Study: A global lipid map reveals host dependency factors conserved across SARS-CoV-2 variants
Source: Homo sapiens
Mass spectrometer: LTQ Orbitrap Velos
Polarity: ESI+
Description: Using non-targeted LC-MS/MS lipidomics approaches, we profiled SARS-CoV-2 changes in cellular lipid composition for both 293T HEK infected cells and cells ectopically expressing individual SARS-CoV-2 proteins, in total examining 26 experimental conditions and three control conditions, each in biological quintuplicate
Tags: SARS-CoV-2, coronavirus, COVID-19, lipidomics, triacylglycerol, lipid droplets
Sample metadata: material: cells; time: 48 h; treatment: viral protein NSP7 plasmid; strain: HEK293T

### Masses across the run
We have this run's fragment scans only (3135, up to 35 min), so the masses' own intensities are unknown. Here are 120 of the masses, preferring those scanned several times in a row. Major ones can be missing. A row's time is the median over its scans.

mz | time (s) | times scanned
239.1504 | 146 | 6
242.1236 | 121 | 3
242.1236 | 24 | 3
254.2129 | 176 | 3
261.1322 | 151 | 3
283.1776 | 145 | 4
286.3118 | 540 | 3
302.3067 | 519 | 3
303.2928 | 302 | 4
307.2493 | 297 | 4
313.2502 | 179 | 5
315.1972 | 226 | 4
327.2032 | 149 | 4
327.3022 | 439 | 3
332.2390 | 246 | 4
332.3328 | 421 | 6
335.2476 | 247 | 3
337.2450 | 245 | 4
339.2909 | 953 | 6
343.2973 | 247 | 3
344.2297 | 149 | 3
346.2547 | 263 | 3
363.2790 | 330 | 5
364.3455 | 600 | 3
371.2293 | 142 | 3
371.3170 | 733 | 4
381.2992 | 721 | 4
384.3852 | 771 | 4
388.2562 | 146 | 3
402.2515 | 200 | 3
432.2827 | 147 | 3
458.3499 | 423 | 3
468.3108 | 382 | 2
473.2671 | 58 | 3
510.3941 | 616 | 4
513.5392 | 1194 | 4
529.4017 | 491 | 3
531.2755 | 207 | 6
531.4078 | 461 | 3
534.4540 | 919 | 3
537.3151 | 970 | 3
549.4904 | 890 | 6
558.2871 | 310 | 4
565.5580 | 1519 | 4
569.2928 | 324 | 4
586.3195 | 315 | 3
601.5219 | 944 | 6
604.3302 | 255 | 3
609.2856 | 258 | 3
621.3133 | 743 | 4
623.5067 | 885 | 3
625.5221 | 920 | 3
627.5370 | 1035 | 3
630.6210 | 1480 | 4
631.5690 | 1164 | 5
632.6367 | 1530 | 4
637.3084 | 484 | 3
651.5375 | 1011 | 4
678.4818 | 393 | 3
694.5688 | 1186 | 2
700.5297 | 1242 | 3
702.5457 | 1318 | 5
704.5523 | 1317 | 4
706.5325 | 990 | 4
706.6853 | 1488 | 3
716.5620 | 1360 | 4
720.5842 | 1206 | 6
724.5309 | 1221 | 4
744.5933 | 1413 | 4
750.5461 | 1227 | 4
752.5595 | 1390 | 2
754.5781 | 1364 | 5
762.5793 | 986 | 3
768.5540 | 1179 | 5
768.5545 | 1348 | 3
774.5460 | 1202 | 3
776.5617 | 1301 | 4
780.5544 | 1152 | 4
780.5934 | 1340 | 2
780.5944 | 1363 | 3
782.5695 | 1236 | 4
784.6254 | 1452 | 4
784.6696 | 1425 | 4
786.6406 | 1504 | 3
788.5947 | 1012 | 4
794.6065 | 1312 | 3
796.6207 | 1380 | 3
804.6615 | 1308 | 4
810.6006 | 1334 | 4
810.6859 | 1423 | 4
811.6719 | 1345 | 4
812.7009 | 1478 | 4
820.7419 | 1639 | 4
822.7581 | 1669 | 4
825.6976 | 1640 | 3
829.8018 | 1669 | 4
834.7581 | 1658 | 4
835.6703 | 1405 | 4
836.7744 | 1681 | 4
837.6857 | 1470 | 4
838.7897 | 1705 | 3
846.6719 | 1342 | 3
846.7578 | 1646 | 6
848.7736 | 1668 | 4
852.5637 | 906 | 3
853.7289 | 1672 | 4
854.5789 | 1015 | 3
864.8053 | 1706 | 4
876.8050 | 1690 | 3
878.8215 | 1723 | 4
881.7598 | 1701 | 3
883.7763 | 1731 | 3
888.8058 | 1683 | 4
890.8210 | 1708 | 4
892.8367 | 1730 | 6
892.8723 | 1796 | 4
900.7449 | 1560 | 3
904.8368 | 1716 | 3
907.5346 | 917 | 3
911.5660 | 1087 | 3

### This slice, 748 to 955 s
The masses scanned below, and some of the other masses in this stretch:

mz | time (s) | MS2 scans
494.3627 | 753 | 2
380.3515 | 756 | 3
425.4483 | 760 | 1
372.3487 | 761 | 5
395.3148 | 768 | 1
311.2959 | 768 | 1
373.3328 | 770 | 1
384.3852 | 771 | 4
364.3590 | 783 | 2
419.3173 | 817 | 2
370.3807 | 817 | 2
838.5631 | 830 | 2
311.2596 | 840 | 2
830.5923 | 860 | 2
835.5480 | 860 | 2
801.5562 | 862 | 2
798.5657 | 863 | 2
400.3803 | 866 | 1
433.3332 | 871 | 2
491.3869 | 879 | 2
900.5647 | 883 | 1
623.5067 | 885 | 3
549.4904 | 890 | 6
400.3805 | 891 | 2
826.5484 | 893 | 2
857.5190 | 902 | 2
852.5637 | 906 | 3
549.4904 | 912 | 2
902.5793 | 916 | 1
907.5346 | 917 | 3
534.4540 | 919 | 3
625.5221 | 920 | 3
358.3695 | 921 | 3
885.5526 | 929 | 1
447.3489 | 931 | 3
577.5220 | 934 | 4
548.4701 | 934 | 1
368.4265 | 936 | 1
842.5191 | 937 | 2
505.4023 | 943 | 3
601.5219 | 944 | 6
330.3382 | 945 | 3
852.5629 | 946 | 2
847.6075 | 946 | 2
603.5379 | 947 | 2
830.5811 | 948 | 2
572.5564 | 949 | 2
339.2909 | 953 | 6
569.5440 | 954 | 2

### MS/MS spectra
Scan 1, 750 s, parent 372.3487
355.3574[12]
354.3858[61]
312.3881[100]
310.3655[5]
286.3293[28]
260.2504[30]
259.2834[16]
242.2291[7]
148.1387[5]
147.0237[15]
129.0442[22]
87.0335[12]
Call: Ion formula probably C22H46NO3+. Some main peaks are unassigned, so the spectrum may be mixed.

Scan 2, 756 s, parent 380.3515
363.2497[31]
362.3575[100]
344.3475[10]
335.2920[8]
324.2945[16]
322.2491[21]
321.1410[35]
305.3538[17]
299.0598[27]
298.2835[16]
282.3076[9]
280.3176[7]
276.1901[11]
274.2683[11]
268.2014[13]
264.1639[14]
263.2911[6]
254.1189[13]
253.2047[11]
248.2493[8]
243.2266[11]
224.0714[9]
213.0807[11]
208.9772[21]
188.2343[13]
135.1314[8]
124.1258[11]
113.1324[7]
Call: Ion formula probably C22H47NNaO2+. Another ion of the same compound would help confirm this. Some main peaks are unassigned, so the spectrum may be mixed.

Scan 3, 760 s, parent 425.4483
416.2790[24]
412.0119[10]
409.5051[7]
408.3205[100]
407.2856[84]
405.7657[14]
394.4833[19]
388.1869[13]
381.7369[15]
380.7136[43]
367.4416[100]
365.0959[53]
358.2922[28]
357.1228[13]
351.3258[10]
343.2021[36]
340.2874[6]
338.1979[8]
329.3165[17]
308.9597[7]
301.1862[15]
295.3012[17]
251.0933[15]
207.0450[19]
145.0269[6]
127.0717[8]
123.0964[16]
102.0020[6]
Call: Ion formula probably C27H57N2O+. This scan alone may not settle the call. Some main peaks are unassigned, so the spectrum may be mixed.

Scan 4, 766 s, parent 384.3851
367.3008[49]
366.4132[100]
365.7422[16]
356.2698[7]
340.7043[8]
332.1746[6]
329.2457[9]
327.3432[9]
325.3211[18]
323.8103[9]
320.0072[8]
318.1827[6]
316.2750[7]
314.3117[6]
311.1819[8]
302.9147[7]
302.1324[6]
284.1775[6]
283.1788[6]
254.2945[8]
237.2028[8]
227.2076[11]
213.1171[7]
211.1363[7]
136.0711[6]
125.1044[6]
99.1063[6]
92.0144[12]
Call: Ion formula probably C24H50NO2+. Some main peaks are unassigned, so the spectrum may be mixed.

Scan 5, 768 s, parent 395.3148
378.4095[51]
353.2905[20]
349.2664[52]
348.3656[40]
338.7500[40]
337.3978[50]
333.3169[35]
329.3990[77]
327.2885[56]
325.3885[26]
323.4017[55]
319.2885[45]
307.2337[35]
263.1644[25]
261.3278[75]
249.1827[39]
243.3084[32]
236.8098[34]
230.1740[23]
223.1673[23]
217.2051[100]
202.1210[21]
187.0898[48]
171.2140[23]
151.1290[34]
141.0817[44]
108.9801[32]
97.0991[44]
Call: Ion formula probably C22H44NaO4+. Another ion of the same compound would help confirm this. Some main peaks are unassigned, so the spectrum may be mixed.

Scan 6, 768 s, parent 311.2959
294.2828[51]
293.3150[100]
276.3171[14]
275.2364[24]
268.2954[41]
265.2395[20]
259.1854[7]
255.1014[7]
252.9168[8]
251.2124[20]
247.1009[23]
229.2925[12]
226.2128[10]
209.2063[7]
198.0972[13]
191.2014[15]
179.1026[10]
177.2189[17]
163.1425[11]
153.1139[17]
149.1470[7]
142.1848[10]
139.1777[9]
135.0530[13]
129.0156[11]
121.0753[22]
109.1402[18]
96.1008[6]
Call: Ion formula probably C20H39O2+. Some main peaks are unassigned, so the spectrum may be mixed.

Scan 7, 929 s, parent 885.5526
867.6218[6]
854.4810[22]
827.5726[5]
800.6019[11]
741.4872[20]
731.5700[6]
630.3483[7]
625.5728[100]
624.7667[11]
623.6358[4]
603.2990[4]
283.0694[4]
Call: A weak lead: PI 38:5, C47H81O13P, [M+H]+. This scan alone may not settle the call. Estimated probability 0.69.
Fragment ions: 741.4872 C44H70O7P+; 731.5700 C41H79O10+

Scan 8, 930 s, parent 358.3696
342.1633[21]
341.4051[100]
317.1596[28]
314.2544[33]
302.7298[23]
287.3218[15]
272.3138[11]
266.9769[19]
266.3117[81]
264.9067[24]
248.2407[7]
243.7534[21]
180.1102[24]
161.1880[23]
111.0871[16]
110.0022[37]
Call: Ion formula probably C22H48NO2+.

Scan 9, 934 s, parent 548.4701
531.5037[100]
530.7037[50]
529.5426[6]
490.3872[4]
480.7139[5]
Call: Ion formula probably C34H62NO4+. This scan alone may not settle the call. Some main peaks are unassigned, so the spectrum may be mixed.

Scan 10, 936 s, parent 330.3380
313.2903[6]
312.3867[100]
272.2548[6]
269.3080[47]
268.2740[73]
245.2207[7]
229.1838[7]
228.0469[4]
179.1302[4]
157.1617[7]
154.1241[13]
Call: Composition C20H44NO2+; not identified further. This scan alone may not settle the call.

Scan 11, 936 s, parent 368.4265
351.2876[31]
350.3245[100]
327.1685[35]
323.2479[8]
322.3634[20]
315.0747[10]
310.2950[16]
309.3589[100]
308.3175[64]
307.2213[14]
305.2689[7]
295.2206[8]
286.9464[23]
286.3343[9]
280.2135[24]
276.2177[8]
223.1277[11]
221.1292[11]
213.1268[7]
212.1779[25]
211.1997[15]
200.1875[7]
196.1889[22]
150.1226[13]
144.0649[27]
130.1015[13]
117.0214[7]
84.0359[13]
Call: Ion formula probably C25H54N+. Some main peaks are unassigned, so the spectrum may be mixed.

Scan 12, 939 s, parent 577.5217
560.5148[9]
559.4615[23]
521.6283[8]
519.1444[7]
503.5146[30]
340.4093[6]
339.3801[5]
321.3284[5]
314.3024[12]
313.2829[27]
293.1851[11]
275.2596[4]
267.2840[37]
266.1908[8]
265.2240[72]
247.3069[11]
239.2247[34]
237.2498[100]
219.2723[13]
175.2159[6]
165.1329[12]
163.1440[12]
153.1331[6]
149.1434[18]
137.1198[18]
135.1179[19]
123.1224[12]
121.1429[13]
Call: Composition C37H69O4+; not identified further. This scan alone may not settle the call. Some main peaks are unassigned, so the spectrum may be mixed.

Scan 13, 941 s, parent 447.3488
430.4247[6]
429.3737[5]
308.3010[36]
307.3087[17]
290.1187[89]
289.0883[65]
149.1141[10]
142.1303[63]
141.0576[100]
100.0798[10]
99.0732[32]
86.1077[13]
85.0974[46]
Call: Ion formula probably C28H47O4+. This scan alone may not settle the call. Some main peaks are unassigned, so the spectrum may be mixed.

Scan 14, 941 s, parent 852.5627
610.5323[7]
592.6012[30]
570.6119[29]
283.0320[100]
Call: A weak lead: PI 34:2, C43H79O13P, [M+NH4]+. This scan alone may not settle the call. Estimated probability 0.66.

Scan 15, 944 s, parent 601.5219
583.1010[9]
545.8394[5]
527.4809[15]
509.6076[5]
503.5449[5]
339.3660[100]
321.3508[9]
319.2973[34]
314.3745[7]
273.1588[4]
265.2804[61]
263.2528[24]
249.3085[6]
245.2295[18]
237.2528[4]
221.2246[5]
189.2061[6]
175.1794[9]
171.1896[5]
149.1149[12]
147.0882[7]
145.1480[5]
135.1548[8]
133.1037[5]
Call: Ion formula probably C39H69O4+. Some main peaks are unassigned, so the spectrum may be mixed.

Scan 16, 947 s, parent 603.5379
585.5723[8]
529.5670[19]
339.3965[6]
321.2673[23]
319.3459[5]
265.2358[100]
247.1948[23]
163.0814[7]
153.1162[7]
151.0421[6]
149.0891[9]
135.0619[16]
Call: Composition C39H71O4+; not identified further. This scan alone may not settle the call. Some main peaks are unassigned, so the spectrum may be mixed.

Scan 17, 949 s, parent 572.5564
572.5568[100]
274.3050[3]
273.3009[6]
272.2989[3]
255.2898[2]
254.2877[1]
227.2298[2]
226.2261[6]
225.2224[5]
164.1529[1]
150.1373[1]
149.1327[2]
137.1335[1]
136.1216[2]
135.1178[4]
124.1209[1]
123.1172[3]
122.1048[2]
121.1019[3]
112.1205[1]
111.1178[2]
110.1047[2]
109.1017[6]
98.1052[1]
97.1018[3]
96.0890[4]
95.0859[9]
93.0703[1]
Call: Fragments with one fitting formula: 149.1327 C11H17+, 137.1335 C10H17+, 135.1178 C10H15+, 123.1172 C9H15+, 121.1019 C9H13+, 111.1178 C8H15+, 109.1017 C8H13+, 97.1018 C7H13+, 95.0859 C7H11+, 93.0703 C7H9+. Formula: undetermined. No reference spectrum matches.

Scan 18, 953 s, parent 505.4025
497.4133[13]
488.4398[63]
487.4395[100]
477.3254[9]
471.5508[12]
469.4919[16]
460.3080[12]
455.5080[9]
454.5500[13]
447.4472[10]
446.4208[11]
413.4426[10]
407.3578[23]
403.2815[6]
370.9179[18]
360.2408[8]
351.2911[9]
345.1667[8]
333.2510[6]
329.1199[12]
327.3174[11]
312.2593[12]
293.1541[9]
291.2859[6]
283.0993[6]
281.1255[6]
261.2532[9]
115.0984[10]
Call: Ion formula probably C30H53N2O4+. This scan alone may not settle the call. Some main peaks are unassigned, so the spectrum may be mixed.

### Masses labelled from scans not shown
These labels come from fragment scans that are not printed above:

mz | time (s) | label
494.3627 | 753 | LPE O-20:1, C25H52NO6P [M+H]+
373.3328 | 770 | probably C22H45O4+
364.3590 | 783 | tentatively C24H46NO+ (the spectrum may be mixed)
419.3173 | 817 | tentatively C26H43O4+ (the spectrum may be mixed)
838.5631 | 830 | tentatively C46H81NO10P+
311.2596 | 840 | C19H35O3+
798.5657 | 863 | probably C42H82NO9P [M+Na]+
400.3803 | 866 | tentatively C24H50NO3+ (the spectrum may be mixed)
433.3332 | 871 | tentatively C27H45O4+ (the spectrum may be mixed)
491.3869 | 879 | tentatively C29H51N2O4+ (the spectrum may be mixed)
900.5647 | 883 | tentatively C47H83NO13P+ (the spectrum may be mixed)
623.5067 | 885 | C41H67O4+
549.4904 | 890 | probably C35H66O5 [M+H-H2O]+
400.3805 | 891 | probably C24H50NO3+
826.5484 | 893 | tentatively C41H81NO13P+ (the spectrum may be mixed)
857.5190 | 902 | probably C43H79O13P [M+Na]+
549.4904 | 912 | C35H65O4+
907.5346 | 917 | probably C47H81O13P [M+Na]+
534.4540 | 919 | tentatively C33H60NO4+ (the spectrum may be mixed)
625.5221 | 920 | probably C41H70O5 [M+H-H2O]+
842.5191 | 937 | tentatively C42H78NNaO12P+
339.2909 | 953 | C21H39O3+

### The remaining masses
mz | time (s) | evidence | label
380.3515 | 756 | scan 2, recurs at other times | tentatively C22H47NNaO2+ (the spectrum may be mixed) (perhaps background, or a peak's tail)
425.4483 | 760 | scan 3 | tentatively C27H57N2O+ (the spectrum may be mixed)
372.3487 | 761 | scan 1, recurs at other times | tentatively C22H46NO3+ (the spectrum may be mixed) (perhaps background, or a peak's tail)
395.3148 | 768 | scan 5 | tentatively C22H44NaO4+ (the spectrum may be mixed)
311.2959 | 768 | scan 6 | tentatively C20H39O2+ (the spectrum may be mixed)
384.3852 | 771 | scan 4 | tentatively C24H50NO2+ (the spectrum may be mixed)
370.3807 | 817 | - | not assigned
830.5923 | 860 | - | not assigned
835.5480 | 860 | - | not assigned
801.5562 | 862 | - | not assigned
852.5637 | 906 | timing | probably [M+NH4]+ of the molecule that gives 857.5190 (C43H79O13P)
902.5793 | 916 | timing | probably [M+NH4]+ of the molecule that gives 907.5346 (C47H81O13P)
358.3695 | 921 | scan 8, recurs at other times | tentatively C22H48NO2+ (perhaps background, or a peak's tail)
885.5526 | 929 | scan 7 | tentatively PI 38:5, C47H81O13P [M+H]+
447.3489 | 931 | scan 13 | tentatively C28H47O4+ (the spectrum may be mixed)
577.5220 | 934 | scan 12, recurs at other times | probably C37H69O4+ (the spectrum may be mixed) (perhaps background, or a peak's tail)
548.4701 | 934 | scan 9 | tentatively C34H62NO4+ (the spectrum may be mixed)
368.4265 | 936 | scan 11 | tentatively C25H54N+ (the spectrum may be mixed)
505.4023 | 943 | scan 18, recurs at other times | tentatively C30H53N2O4+ (the spectrum may be mixed) (perhaps background, or a peak's tail)
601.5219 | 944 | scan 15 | tentatively C39H69O4+ (the spectrum may be mixed)
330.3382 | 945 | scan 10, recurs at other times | probably C20H44NO2+ (perhaps background, or a peak's tail)
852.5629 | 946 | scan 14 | tentatively PI 34:2, C43H79O13P [M+NH4]+
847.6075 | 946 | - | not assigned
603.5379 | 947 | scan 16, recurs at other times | probably C39H71O4+ (the spectrum may be mixed) (perhaps background, or a peak's tail)
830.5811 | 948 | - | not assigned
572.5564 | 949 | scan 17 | not assigned
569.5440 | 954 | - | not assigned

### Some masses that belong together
- At 902 s, 2 masses probably come from one molecule, C43H79O13P: 857.5190 [M+Na]+ and 852.5637 [M+NH4]+.
- At 917 s, 2 masses probably come from one molecule, C47H81O13P: 907.5346 [M+Na]+ and 902.5793 [M+NH4]+.